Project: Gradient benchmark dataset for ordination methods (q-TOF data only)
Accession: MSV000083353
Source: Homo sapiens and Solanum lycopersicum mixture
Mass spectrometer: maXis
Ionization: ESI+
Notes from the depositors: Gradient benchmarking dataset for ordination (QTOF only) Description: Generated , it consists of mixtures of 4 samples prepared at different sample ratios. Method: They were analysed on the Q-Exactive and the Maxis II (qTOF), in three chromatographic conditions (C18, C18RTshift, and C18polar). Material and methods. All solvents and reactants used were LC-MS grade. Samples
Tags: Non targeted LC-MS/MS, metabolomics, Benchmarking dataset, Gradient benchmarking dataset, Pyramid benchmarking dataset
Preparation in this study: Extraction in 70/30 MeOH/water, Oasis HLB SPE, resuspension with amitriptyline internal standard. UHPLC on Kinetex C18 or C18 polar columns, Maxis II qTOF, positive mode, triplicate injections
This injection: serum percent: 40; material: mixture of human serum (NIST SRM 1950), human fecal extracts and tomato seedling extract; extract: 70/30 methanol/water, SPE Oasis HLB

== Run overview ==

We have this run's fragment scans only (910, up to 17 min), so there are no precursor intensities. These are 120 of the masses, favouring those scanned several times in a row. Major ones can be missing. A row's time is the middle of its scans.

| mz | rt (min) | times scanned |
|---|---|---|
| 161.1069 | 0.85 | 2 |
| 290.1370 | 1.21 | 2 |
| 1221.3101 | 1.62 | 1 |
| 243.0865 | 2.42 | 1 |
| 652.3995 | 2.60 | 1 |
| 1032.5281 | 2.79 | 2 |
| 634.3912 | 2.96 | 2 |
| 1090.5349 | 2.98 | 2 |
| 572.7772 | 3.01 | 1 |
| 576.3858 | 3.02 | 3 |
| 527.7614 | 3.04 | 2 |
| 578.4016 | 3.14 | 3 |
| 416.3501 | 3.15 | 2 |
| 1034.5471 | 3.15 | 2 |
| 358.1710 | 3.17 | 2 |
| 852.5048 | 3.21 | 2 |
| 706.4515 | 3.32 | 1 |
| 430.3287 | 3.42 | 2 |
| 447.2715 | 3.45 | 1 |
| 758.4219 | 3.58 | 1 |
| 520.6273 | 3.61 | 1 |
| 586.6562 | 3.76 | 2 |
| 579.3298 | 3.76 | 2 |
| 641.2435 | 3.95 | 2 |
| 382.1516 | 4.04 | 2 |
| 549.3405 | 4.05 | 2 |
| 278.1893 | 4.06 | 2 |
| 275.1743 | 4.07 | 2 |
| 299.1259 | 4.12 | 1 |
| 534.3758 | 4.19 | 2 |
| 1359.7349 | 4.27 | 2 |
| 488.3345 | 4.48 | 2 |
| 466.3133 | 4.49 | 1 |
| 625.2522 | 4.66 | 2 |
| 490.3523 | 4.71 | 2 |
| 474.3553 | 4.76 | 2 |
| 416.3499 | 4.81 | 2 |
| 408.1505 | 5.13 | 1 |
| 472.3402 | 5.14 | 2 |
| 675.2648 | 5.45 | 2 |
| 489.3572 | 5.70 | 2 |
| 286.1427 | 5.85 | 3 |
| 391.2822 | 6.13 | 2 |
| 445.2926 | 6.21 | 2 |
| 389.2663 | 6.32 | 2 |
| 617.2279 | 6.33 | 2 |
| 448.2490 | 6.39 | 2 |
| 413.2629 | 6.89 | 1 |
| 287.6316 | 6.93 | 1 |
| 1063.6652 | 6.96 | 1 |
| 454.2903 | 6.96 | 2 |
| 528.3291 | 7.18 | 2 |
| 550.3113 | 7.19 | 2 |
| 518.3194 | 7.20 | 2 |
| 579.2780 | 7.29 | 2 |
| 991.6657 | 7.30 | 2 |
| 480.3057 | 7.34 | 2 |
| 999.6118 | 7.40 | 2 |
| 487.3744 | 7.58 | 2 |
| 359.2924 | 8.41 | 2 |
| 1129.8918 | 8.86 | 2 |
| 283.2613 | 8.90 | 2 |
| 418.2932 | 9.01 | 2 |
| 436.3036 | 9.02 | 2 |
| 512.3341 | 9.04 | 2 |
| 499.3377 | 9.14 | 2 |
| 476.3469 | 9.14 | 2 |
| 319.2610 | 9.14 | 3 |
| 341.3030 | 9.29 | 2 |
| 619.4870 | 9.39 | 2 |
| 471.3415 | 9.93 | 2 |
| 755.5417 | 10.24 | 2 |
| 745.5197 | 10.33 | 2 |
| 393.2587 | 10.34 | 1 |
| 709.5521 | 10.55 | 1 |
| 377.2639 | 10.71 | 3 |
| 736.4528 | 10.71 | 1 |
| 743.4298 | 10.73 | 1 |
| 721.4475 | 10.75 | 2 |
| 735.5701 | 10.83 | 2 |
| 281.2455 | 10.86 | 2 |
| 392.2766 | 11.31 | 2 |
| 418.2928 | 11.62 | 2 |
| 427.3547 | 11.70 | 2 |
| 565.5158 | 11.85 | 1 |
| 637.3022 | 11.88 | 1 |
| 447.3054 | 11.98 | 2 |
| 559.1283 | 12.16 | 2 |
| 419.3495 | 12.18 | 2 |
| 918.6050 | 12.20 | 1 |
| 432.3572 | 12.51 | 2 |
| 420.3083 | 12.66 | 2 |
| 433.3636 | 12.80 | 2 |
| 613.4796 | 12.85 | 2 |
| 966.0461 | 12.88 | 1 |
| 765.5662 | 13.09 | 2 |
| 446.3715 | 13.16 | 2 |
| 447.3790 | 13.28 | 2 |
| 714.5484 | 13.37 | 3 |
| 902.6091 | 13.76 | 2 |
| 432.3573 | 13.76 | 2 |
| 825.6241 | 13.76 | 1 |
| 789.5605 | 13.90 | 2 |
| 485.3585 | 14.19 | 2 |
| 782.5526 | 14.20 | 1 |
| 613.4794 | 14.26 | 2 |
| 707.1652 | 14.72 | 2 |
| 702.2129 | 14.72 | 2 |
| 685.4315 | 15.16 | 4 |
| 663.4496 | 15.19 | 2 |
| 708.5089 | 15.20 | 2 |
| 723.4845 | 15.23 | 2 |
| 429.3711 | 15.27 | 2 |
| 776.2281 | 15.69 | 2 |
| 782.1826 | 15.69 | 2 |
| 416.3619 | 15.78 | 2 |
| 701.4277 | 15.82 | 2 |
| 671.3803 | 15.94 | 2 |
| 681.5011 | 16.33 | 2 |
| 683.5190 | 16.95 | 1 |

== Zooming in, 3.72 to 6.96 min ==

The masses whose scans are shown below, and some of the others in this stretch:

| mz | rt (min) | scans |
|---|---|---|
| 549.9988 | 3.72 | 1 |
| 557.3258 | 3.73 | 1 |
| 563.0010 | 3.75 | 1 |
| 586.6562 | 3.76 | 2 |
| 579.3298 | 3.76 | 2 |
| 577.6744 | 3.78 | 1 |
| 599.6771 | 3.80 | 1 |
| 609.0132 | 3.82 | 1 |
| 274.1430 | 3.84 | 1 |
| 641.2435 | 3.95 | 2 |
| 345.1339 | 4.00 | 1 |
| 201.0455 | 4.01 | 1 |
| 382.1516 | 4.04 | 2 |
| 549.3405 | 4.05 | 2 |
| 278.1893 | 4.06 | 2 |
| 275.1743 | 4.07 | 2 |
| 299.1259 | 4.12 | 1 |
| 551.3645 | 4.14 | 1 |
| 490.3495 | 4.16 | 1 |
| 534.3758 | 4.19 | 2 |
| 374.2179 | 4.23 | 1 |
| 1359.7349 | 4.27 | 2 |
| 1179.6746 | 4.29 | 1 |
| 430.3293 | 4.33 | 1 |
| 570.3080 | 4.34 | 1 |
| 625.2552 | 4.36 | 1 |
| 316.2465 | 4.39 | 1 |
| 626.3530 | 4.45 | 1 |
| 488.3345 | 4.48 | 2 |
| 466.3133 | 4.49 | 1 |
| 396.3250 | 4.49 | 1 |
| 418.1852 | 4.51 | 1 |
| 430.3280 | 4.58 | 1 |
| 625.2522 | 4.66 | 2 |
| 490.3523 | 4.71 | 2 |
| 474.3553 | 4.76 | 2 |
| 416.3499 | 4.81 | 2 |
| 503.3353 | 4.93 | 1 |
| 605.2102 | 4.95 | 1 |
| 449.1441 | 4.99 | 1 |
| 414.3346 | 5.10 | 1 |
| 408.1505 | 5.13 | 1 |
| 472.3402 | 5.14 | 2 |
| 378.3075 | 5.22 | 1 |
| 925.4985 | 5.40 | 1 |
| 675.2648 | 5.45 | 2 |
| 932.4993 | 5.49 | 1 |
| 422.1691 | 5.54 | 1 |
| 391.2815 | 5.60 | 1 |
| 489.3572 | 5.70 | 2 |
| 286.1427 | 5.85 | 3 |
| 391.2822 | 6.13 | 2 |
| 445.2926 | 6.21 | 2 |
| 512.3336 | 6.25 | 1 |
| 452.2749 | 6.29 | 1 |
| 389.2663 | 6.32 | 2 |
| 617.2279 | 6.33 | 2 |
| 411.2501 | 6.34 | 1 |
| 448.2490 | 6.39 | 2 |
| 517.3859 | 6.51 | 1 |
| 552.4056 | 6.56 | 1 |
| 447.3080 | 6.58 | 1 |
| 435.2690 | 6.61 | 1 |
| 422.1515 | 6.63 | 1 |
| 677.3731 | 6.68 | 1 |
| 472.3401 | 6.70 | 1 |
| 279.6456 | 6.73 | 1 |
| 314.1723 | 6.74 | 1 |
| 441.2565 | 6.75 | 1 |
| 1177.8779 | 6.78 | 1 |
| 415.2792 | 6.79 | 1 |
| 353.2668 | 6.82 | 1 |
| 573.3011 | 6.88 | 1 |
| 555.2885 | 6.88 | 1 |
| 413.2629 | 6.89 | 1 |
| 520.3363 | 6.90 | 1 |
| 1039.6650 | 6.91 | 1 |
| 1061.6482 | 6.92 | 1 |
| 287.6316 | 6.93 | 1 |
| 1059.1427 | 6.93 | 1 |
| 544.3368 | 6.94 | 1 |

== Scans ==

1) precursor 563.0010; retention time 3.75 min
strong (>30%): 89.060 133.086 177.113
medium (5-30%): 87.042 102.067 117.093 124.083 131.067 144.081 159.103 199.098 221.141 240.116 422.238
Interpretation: Fragments with one fitting formula: 133.086 C6H13O3+, 89.060 C4H9O2+. Often a marker: 133.086 (polyethylene glycol unit), 89.060 (polyethylene glycol unit); isomers are possible. Formula: undetermined. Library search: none.

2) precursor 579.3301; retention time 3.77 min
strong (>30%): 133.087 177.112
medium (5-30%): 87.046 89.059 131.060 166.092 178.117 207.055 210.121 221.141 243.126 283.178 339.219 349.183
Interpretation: Fragments with one fitting formula: 131.060 C8H7N2+, 89.059 C4H9O2+. Often a marker: 89.059 (polyethylene glycol unit); isomers are possible. Formula: undetermined. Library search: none.

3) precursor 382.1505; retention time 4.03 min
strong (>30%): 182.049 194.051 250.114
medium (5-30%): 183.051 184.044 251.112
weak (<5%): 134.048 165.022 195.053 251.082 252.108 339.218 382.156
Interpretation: [M+H]+ of C16H23N5O4S, probably CSc1nc(NCC=C(C)C)c2ncn(C3OC(CO)C(O)C3O)c2n1.
Possible structures for C16H23N5O4S [M+H]+ (probability): CSc1nc(NCC=C(C)C)c2ncn(C3OC(CO)C(O)C3O)c2n1 (0.74) | not listed (0.26)
Fragment ions: 382.156 precursor | 250.114 C13H18N2OS+• | 194.051 C9H10N2OS+• | 182.049 C6H8N5S+

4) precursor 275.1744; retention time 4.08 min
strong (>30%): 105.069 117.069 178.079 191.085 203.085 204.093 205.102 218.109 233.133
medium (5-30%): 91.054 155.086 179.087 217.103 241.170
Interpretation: Fragments with one fitting formula: 155.086 C12H11+, 117.069 C9H9+, 105.069 C8H9+, 91.054 C7H7+. Often a marker: 91.054 (benzyl or tropylium); isomers are possible. Formula: undetermined. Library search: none.

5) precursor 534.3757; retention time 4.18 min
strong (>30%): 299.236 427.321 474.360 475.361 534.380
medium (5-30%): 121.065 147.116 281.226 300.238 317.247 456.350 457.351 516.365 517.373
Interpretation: Fragments with one fitting formula: 147.116 C11H15+, 121.065 C8H9O+. Formula: undetermined. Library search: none.

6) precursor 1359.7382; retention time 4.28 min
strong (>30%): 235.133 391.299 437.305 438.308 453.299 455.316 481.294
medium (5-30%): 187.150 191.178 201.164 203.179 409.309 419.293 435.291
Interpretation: Likely Coreanoside F1, CC1CCC2(C(=O)OC3OC(CO)C(O)C(O)C3O)CCC3(C)C(=CCC4C5(C)CC(O)C(O)C(C)(C(=O)OC6C(O)CC7(C)C(CCC8(C)C7CC=C7C9C(C(=O)OC%10OC(CO)C(O)C(O)C%10O)(CCC(C)C9(C)O)CCC78C)C6(CO)C(=O)O)C5CCC43C)C2C1(C)O or a close isomer (C72H110O24, [M+H]+).
Possible structures for C72H110O24 [M+H]+ (probability): Coreanoside F1, CC1CCC2(C(=O)OC3OC(CO)C(O)C(O)C3O)CCC3(C)C(=CCC4C5(C)CC(O)C(O)C(C)(C(=O)OC6C(O)CC7(C)C(CCC8(C)C7CC=C7C9C(C(=O)OC%10OC(CO)C(O)C(O)C%10O)(CCC(C)C9(C)O)CCC78C)C6(CO)C(=O)O)C5CCC43C)C2C1(C)O (0.26) | CC1(C)CCC2(C(=O)OC3OC(CO)C(O)C(O)C3O)CCC3(C)C(=CCC4C5(C)CC(O)C(O)C(C)(C(=O)OC6C(O)CC7(C)C(CCC8(C)C7CC=C7C9C(O)C(C)(C)CCC9(C(=O)OC9OC(CO)C(O)C(O)C9O)CCC78C)C6(CO)C(=O)O)C5CCC43C)C2C1O (0.07) | not listed (0.67)
Fragment ions: 481.294 C30H41O5+ | 455.316 C29H43O4+ | 453.299 C29H41O4+ | 437.305 C29H41O3+ | 419.293 C29H39O2+ | 409.309 C28H41O2+ | 391.299 C28H39O+ | 235.133 C14H19O3+ | 203.179 C15H23+ | 201.164 C15H21+

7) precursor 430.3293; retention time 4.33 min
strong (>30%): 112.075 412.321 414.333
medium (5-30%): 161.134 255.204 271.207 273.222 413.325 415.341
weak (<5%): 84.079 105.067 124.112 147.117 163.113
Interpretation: Composition C27H44NO3+; not identified further. A better scan would help confirm this.

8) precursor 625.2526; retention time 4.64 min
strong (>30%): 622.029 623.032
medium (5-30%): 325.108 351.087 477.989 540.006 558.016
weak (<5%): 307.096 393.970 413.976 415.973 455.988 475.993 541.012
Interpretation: Best ion formula, uncertain: C36H37N2O8+. Some main peaks are unassigned, so the spectrum may be mixed.

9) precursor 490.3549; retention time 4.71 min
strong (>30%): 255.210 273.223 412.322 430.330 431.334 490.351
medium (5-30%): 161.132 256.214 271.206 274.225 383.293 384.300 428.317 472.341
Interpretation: Fragments with one fitting formula: 161.132 C12H17+. Formula: undetermined. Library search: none.

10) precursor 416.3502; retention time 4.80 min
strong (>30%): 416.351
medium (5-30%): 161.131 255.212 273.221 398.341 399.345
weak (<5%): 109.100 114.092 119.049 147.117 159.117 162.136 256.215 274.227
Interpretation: [M+H]+ of C27H45NO2; best candidate, uncertain: Tomatidine, CC1CCC2(NC1)OC1CC3C4CCC5CC(O)CCC5(C)C4CCC3(C)C1C2C. Likely class: Steroids and steroid derivatives. A better scan would help confirm this.
Possible structures for C27H45NO2 [M+H]+ (probability): Tomatidine, CC1CCC2(NC1)OC1CC3C4CCC5CC(O)CCC5(C)C4CCC3(C)C1C2C (0.54) | C=C(CN)CCC1OC2CC3C4CCC5CC(O)CCC5(C)C4CCC3(C)C2C1C (0.03) | not listed (0.43)
Fragment ions: 416.351 precursor | 398.341 C27H44NO+ (loss of H2O) | 273.221 C19H29O+ | 161.131 C12H17+ | 159.117 C12H15+ | 147.117 C11H15+ | 119.049 C8H7O+

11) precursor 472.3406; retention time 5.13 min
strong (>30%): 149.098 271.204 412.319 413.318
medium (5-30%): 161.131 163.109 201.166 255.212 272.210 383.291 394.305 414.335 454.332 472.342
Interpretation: Best ion formula, uncertain: C29H46NO4+. A better scan would help confirm this.

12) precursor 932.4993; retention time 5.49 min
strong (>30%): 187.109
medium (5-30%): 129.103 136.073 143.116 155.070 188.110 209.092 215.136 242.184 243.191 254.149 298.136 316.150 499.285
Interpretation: Fragments with one fitting formula: 155.070 C8H11O3+, 129.103 C6H13N2O+. Formula: undetermined. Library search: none.

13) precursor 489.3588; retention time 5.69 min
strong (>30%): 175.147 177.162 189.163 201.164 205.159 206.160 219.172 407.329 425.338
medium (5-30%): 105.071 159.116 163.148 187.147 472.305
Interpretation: Fragments with one fitting formula: 163.148 C12H19+. Formula: undetermined. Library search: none.

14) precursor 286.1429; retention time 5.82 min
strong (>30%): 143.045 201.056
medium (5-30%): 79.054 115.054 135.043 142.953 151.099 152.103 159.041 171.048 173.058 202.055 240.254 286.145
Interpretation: Best ion formula, uncertain: C17H20NO3+. A better scan would help confirm this.

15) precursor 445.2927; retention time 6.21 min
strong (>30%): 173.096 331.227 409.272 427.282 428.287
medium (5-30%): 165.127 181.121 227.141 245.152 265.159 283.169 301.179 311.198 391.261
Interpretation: Likely formula C27H40O5 ([M+H]+, ion C27H41O5+).
Possible structures for C27H40O5 [M+H]+ (probability): CC1CCC2(OC1)OC1CC3C4CCC5=CC(O)C(O)CC5(C)C4CC(=O)C3(C)C1C2C (0.10) | CC1CCC2(OC1)OC1CC3C4CCC5CC(=O)CCC5(C)C4CC(=O)C3(C)C1(O)C2C (0.05) | not listed (0.85)
Fragment ions: 427.282 C27H39O4+ (loss of H2O) | 409.272 C27H37O3+ (loss of 2 H2O) | 391.261 C27H35O2+ (loss of 3 H2O) | 331.227 C21H31O3+ | 301.179 C19H25O3+ | 283.169 C19H23O2+ | 245.152 C16H21O2+ | 181.121 C11H17O2+ | 173.096 C12H13O+ | 165.127 C11H17O+

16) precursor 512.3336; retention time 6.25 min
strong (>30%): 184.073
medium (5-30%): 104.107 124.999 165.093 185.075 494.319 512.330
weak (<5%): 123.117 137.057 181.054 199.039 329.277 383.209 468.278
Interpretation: Tentatively the lipid LPC 16:0;O (C24H50NO8P, [M+H]+).
Fragment ions: 512.330 precursor | 184.073 C5H15NO4P+ | 124.999 C2H6O4P+ | 104.107 C5H14NO+

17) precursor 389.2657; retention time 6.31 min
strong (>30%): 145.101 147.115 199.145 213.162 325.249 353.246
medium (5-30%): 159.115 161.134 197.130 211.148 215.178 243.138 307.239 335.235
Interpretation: Best ion formula, uncertain: C24H37O4+. A better scan would help confirm this.

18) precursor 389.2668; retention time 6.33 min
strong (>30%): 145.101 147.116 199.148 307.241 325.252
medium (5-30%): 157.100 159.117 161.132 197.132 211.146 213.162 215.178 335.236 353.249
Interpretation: Tentatively 3,12-Diketocholanic acid, CC(CCC(=O)O)C1CCC2C3CCC4CC(=O)CCC4(C)C3CC(=O)C12C or a related isomer (C24H36O4, [M+H]+). Likely class: Steroids and steroid derivatives.
Possible structures for C24H36O4 [M+H]+ (probability): 3,12-Diketocholanic acid, CC(CCC(=O)O)C1CCC2C3CCC4CC(=O)CCC4(C)C3CC(=O)C12C (0.40) | 7,12-Dioxo-5beta-cholan-24-oic acid, CC(CCC(=O)O)C1CCC2C3C(=O)CC4CCCCC4(C)C3CC(=O)C12C (0.03) | not listed (0.57)
Fragment ions: 353.249 C24H33O2+ (loss of 2 H2O) | 335.236 C24H31O+ (loss of 3 H2O) | 325.252 C23H33O+ (loss of CH2O2 + H2O) | 307.241 C23H31+ | 199.148 C15H19+ | 197.132 C15H17+ | 161.132 C12H17+ | 159.117 C12H15+ | 157.100 C12H13+ | 147.116 C11H15+ | 145.101 C11H13+

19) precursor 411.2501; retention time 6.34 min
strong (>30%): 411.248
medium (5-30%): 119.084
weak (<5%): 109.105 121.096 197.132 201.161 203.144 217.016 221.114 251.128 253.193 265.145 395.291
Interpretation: Best ion formula, uncertain: C24H36NaO4+. A better scan would help confirm this.

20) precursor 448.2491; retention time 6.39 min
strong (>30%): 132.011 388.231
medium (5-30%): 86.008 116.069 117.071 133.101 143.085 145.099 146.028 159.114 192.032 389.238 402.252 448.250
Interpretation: Precursor loses C2H4O2 to 388.231. Fragments with one fitting formula: 133.101 C10H13+. Formula: undetermined. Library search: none.

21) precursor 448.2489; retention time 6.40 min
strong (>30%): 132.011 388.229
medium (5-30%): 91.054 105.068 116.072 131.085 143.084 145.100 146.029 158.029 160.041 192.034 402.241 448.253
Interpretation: Fragments with one fitting formula: 131.085 C10H11+, 91.054 C7H7+. Formula: undetermined. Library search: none.

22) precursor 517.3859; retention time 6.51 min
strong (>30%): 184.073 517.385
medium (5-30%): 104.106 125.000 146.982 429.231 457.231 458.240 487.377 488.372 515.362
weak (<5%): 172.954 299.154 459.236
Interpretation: Precursor loses CH2O to 487.377. Fragments with one fitting formula: 104.106 C5H14NO+. Often a marker: 104.106 (choline); isomers are possible. Formula: undetermined. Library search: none.

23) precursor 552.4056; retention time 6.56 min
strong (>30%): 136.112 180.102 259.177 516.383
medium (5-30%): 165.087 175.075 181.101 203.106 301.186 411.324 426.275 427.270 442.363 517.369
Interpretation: Fragments with one fitting formula: 136.112 C9H14N+. Formula: undetermined. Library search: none.

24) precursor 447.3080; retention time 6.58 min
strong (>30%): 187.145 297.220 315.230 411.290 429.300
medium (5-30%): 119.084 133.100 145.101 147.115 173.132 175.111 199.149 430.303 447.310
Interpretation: Likely formula C27H42O5 ([M+H]+, ion C27H43O5+).
Possible structures for C27H42O5 [M+H]+ (probability): CC1CCC2(OC1)OC1CC3C4CCC5CC(O)C(O)CC5(C)C4CC(=O)C3(C)C1C2C (0.25) | CC1CCC2(OC1)OC1CC3C4CCC5CC(O)CCC5(C)C4CC(=O)C3(C)C1(O)C2C (0.12) | CC1CCC2(OC1)OC1(O)CC3C4CCC5CC(O)CCC5(C)C4CC(=O)C3(C)C1C2C (0.04) | not listed (0.59)
Fragment ions: 447.310 precursor | 429.300 C27H41O4+ (loss of H2O) | 411.290 C27H39O3+ (loss of 2 H2O) | 297.220 C21H29O+ | 199.149 C15H19+ | 175.111 C12H15O+ | 173.132 C13H17+ | 145.101 C11H13+

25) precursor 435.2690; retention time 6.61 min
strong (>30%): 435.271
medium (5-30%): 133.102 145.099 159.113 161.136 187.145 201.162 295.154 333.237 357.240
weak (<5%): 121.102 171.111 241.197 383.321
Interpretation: Best ion formula, uncertain: C23H40NaO6+.

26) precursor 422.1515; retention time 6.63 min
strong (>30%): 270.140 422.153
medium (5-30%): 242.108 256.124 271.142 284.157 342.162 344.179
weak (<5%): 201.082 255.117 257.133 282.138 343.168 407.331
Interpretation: Tentatively CC(C)c1nc(N(C)S(C)(=O)=O)nc(-c2ccc(F)cc2)c1C=CC1OCCO1 or a related isomer (C20H24FN3O4S, [M+H]+).
Fragment ions: 422.153 precursor | 284.157 C19H21FO+• | 270.140 C16H17FN3+ | 256.124 C15H15FN3+ | 242.108 C14H13FN3+

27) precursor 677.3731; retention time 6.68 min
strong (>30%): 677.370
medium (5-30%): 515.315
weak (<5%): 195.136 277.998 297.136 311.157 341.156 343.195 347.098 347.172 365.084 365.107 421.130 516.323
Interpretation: Candidate ion formulas, none certain: C37H54N2NaO8+, score 0.11. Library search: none.

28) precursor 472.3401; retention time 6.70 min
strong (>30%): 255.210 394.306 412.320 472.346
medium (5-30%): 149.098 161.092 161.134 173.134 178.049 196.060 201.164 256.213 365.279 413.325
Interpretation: Best ion formula, uncertain: C29H46NO4+. A better scan would help confirm this.
Fragment ions: 472.346 precursor | 412.320 C27H42NO2+ (loss of C2H4O2) | 255.210 C19H27+ | 201.164 C15H21+ | 196.060 C9H10NO4+ | 178.049 C9H8NO3+

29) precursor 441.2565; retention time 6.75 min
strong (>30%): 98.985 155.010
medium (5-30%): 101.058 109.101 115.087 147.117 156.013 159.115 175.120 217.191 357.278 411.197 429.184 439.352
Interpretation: Best ion formula, uncertain: C20H42O8P+. A better scan would help confirm this.
Fragment ions: 155.010 C3H8O5P+ | 147.117 C11H15+ | 109.101 C8H13+ | 98.985 H4O4P+

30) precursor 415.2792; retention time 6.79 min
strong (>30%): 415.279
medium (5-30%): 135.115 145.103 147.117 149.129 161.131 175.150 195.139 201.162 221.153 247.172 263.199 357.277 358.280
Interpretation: Likely ChenoDeoxyCholic acid, CC(CCC(=O)O)C1CCC2C3C(O)CC4CC(O)CCC4(C)C3CCC12C or a close isomer (C24H40O4, [M+Na]+).
Possible structures for C24H40O4 [M+Na]+ (probability): ChenoDeoxyCholic acid, CC(CCC(=O)O)C1CCC2C3C(O)CC4CC(O)CCC4(C)C3CCC12C (0.11) | Deoxycholic acid, CC(CCC(=O)O)C1CCC2C3CCC4CC(O)CCC4(C)C3CC(O)C12C (0.09) | Hyodeoxycholic acid, CC(CCC(=O)O)C1CCC2C3CC(O)C4CC(O)CCC4(C)C3CCC12C (0.05) | Avideoxycholic acid, CC(CCC(=O)O)C1C(O)CC2C3CCC4CC(O)CCC4(C)C3CCC21C (0.04) | not listed (0.71)
Fragment ions: 415.279 precursor | 263.199 C17H27O2+ | 221.153 C14H21O2+ | 195.139 C12H19O2+ | 147.117 C11H15+

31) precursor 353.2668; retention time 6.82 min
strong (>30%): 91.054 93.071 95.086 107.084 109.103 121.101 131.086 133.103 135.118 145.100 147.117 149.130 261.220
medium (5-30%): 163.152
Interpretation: Composition C21H37O4+; not identified further. A better scan would help confirm this.

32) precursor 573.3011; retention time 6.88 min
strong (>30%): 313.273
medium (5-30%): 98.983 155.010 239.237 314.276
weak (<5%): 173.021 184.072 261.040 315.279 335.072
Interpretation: Likely the lipid LPI 16:0 (C25H49O12P, [M+H]+).
Fragment ions: 313.273 C19H37O3+ | 239.237 C16H31O+ | 155.010 C3H8O5P+ | 98.983 H4O4P+

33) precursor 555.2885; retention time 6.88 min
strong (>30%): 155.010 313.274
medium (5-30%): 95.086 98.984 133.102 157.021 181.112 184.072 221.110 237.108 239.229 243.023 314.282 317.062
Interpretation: Appears at about the same time as scan 32, and together they fit one molecule, C25H49O12P, as [M+H]+ there and [M+H-H2O]+ here. Likely the lipid LPI 16:0 (C25H49O12P, [M+H-H2O]+).
Fragment ions: 317.062 C9H18O10P+ | 313.274 C19H37O3+ | 155.010 C3H8O5P+ | 133.102 C10H13+ | 98.984 H4O4P+ | 95.086 C7H11+

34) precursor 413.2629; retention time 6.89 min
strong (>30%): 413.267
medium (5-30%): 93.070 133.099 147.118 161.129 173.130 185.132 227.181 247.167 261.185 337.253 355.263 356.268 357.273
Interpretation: Likely formula C24H38O4 ([M+Na]+, ion C24H38NaO4+). Likely class: Steroids and steroid derivatives.
Possible structures for C24H38O4 [M+Na]+ (probability): 3a,7k-chenodeoxy-cholic-acid, CC(CCC(=O)O)C1CCC2C3C(=O)CC4CC(O)CCC4(C)C3CCC12C (0.13) | Apocholic acid, CC(CCC(=O)O)C1CCC2=C3CCC4CC(O)CCC4(C)C3CC(O)C21C (0.12) | 12-Ketolithocholic acid, CC(CCC(=O)O)C1CCC2C3CCC4CC(O)CCC4(C)C3CC(=O)C12C (0.07) | 12alpha-hydroxy-3-oxo-5beta-cholan-24-oate, CC(CCC(=O)O)C1CCC2C3CCC4CC(=O)CCC4(C)C3CC(O)C12C (0.04) | not listed (0.64)
Fragment ions: 413.267 precursor | 355.263 C24H35O2+ | 337.253 C24H33O+ | 261.185 C17H25O2+ | 247.167 C14H24NaO2+ | 185.132 C14H17+ | 93.070 C7H9+

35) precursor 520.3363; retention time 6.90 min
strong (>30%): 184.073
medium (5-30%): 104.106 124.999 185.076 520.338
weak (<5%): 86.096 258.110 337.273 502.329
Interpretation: LPC 18:2, C26H50NO7P, [M+H]+; lysophosphatidylcholine by its class-specific fragments.
Fragment ions: 520.338 precursor | 184.073 C5H15NO4P+ | 124.999 C2H6O4P+ | 104.106 C5H14NO+

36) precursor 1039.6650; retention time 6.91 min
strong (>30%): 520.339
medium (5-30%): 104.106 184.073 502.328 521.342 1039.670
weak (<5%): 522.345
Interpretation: Elutes with scan 35, and the two masses fit one molecule, C26H50NO7P, as [M+H]+ there and [2M+H]+ here. The ion is then C52H101N2O14P2+.

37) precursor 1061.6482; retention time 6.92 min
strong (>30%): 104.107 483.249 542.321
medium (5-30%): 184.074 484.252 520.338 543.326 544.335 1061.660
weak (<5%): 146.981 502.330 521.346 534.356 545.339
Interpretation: Elutes with scan 35, and together they fit one molecule, C26H50NO7P, as [M+H]+ there and [2M+Na]+ here. That would make the ion C52H100N2NaO14P2+.

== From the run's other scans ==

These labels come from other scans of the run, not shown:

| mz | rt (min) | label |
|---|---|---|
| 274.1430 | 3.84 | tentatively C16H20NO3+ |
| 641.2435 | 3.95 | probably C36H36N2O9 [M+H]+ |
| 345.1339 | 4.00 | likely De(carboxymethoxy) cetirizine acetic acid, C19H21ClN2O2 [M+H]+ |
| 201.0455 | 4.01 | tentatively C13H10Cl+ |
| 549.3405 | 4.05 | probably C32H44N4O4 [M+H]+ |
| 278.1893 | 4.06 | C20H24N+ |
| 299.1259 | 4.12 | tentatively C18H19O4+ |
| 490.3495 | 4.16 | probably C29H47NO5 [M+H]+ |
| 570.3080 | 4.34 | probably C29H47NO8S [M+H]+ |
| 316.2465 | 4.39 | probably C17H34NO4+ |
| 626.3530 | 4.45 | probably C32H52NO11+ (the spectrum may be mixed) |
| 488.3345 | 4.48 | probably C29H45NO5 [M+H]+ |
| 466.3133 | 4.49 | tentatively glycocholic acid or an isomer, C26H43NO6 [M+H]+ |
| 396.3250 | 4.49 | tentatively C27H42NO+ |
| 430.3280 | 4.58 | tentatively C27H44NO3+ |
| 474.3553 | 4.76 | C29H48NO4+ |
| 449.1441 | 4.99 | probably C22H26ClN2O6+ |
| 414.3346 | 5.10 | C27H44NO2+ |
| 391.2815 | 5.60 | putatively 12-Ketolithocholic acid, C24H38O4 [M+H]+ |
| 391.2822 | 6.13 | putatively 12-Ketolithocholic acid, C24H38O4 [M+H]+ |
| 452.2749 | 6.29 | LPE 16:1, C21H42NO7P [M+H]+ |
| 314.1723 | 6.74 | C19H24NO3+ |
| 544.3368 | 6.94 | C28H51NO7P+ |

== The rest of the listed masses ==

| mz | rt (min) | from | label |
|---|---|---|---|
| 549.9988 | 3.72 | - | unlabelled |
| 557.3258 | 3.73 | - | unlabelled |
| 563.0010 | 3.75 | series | likely a PEG-type polymer or detergent, one of a series with steps of C2H4O |
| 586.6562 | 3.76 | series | likely a PEG-type polymer or detergent, one of a series with steps of C2H4O |
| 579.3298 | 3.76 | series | likely a PEG-type polymer or detergent, one of a series with steps of C2H4O |
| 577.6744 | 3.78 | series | likely a PEG-type polymer or detergent, one of a series with steps of C2H4O |
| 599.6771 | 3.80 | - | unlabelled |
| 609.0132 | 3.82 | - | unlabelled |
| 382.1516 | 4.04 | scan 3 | likely CSc1nc(NCC=C(C)C)c2ncn(C3OC(CO)C(O)C3O)c2n1, C16H23N5O4S [M+H]+ |
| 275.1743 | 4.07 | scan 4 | unlabelled |
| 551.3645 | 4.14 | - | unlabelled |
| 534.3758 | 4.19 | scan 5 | unlabelled |
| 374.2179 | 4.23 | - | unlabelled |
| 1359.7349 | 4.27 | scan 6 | likely Coreanoside F1 or an isomer, C72H110O24 [M+H]+ |
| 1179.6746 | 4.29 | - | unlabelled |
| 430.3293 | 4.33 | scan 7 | probably C27H44NO3+ |
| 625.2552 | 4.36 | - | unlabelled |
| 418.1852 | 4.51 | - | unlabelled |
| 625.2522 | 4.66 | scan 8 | tentatively C36H37N2O8+ (the spectrum may be mixed) |
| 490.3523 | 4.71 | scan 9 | unlabelled |
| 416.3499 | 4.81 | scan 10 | tentatively Tomatidine, C27H45NO2 [M+H]+ |
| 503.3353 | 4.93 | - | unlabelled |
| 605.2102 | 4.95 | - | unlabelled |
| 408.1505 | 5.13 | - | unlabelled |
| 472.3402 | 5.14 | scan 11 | tentatively C29H46NO4+ |
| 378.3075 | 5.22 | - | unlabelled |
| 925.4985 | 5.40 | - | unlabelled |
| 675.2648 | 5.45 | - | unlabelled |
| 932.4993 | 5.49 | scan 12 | unlabelled |
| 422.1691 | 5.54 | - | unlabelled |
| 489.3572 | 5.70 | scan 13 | unlabelled |
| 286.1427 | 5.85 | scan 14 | tentatively C17H20NO3+ |
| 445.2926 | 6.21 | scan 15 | probably C27H40O5 [M+H]+ |
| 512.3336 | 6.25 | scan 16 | tentatively LPC 16:0;O, C24H50NO8P [M+H]+ |
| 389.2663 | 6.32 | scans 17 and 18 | tentatively 3,12-Diketocholanic acid or an isomer, C24H36O4 [M+H]+ |
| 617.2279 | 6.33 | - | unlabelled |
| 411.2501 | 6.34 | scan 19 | tentatively C24H36NaO4+ |
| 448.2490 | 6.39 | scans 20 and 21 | unlabelled |
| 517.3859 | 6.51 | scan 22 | unlabelled |
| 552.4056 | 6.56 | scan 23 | unlabelled |
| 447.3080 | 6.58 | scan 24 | probably C27H42O5 [M+H]+ |
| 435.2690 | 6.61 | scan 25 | tentatively C23H40NaO6+ |
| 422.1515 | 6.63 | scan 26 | tentatively CC(C)c1nc(N(C)S(C)(=O)=O)nc(-c2ccc(F)cc2)c1C=CC1OCCO1 or an isomer, C20H24FN3O4S [M+H]+ |
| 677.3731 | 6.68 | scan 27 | unlabelled |
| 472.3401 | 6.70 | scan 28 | tentatively C29H46NO4+ |
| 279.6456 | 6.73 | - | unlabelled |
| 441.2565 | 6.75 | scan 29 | tentatively C20H42O8P+ |
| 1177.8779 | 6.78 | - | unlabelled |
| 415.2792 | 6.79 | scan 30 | likely ChenoDeoxyCholic acid or an isomer, C24H40O4 [M+Na]+ |
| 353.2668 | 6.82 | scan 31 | probably C21H37O4+ |
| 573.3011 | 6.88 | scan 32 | likely LPI 16:0, C25H49O12P [M+H]+ |
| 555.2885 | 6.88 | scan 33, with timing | probably [M+H-H2O]+ of the molecule that gives 573.3011 (likely LPI 16:0) |
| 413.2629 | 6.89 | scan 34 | probably C24H38O4 [M+Na]+ |
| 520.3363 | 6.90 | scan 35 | LPC 18:2, C26H50NO7P [M+H]+ |
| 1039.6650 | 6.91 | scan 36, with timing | probably [2M+H]+ of the molecule that gives 520.3363 (LPC 18:2) |
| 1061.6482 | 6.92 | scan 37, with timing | probably [2M+Na]+ of the molecule that gives 520.3363 (LPC 18:2) |
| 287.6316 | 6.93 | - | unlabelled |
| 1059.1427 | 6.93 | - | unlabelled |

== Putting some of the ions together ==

- At 6.88 min, 2 masses probably come from one molecule, likely LPI 16:0 (C25H49O12P): 573.3011 [M+H]+ and 555.2885 [M+H-H2O]+.
- At 6.90 min, 3 masses probably come from one molecule, LPC 18:2 (C26H50NO7P): 520.3363 [M+H]+, 1039.6650 [2M+H]+ and 1061.6482 [2M+Na]+.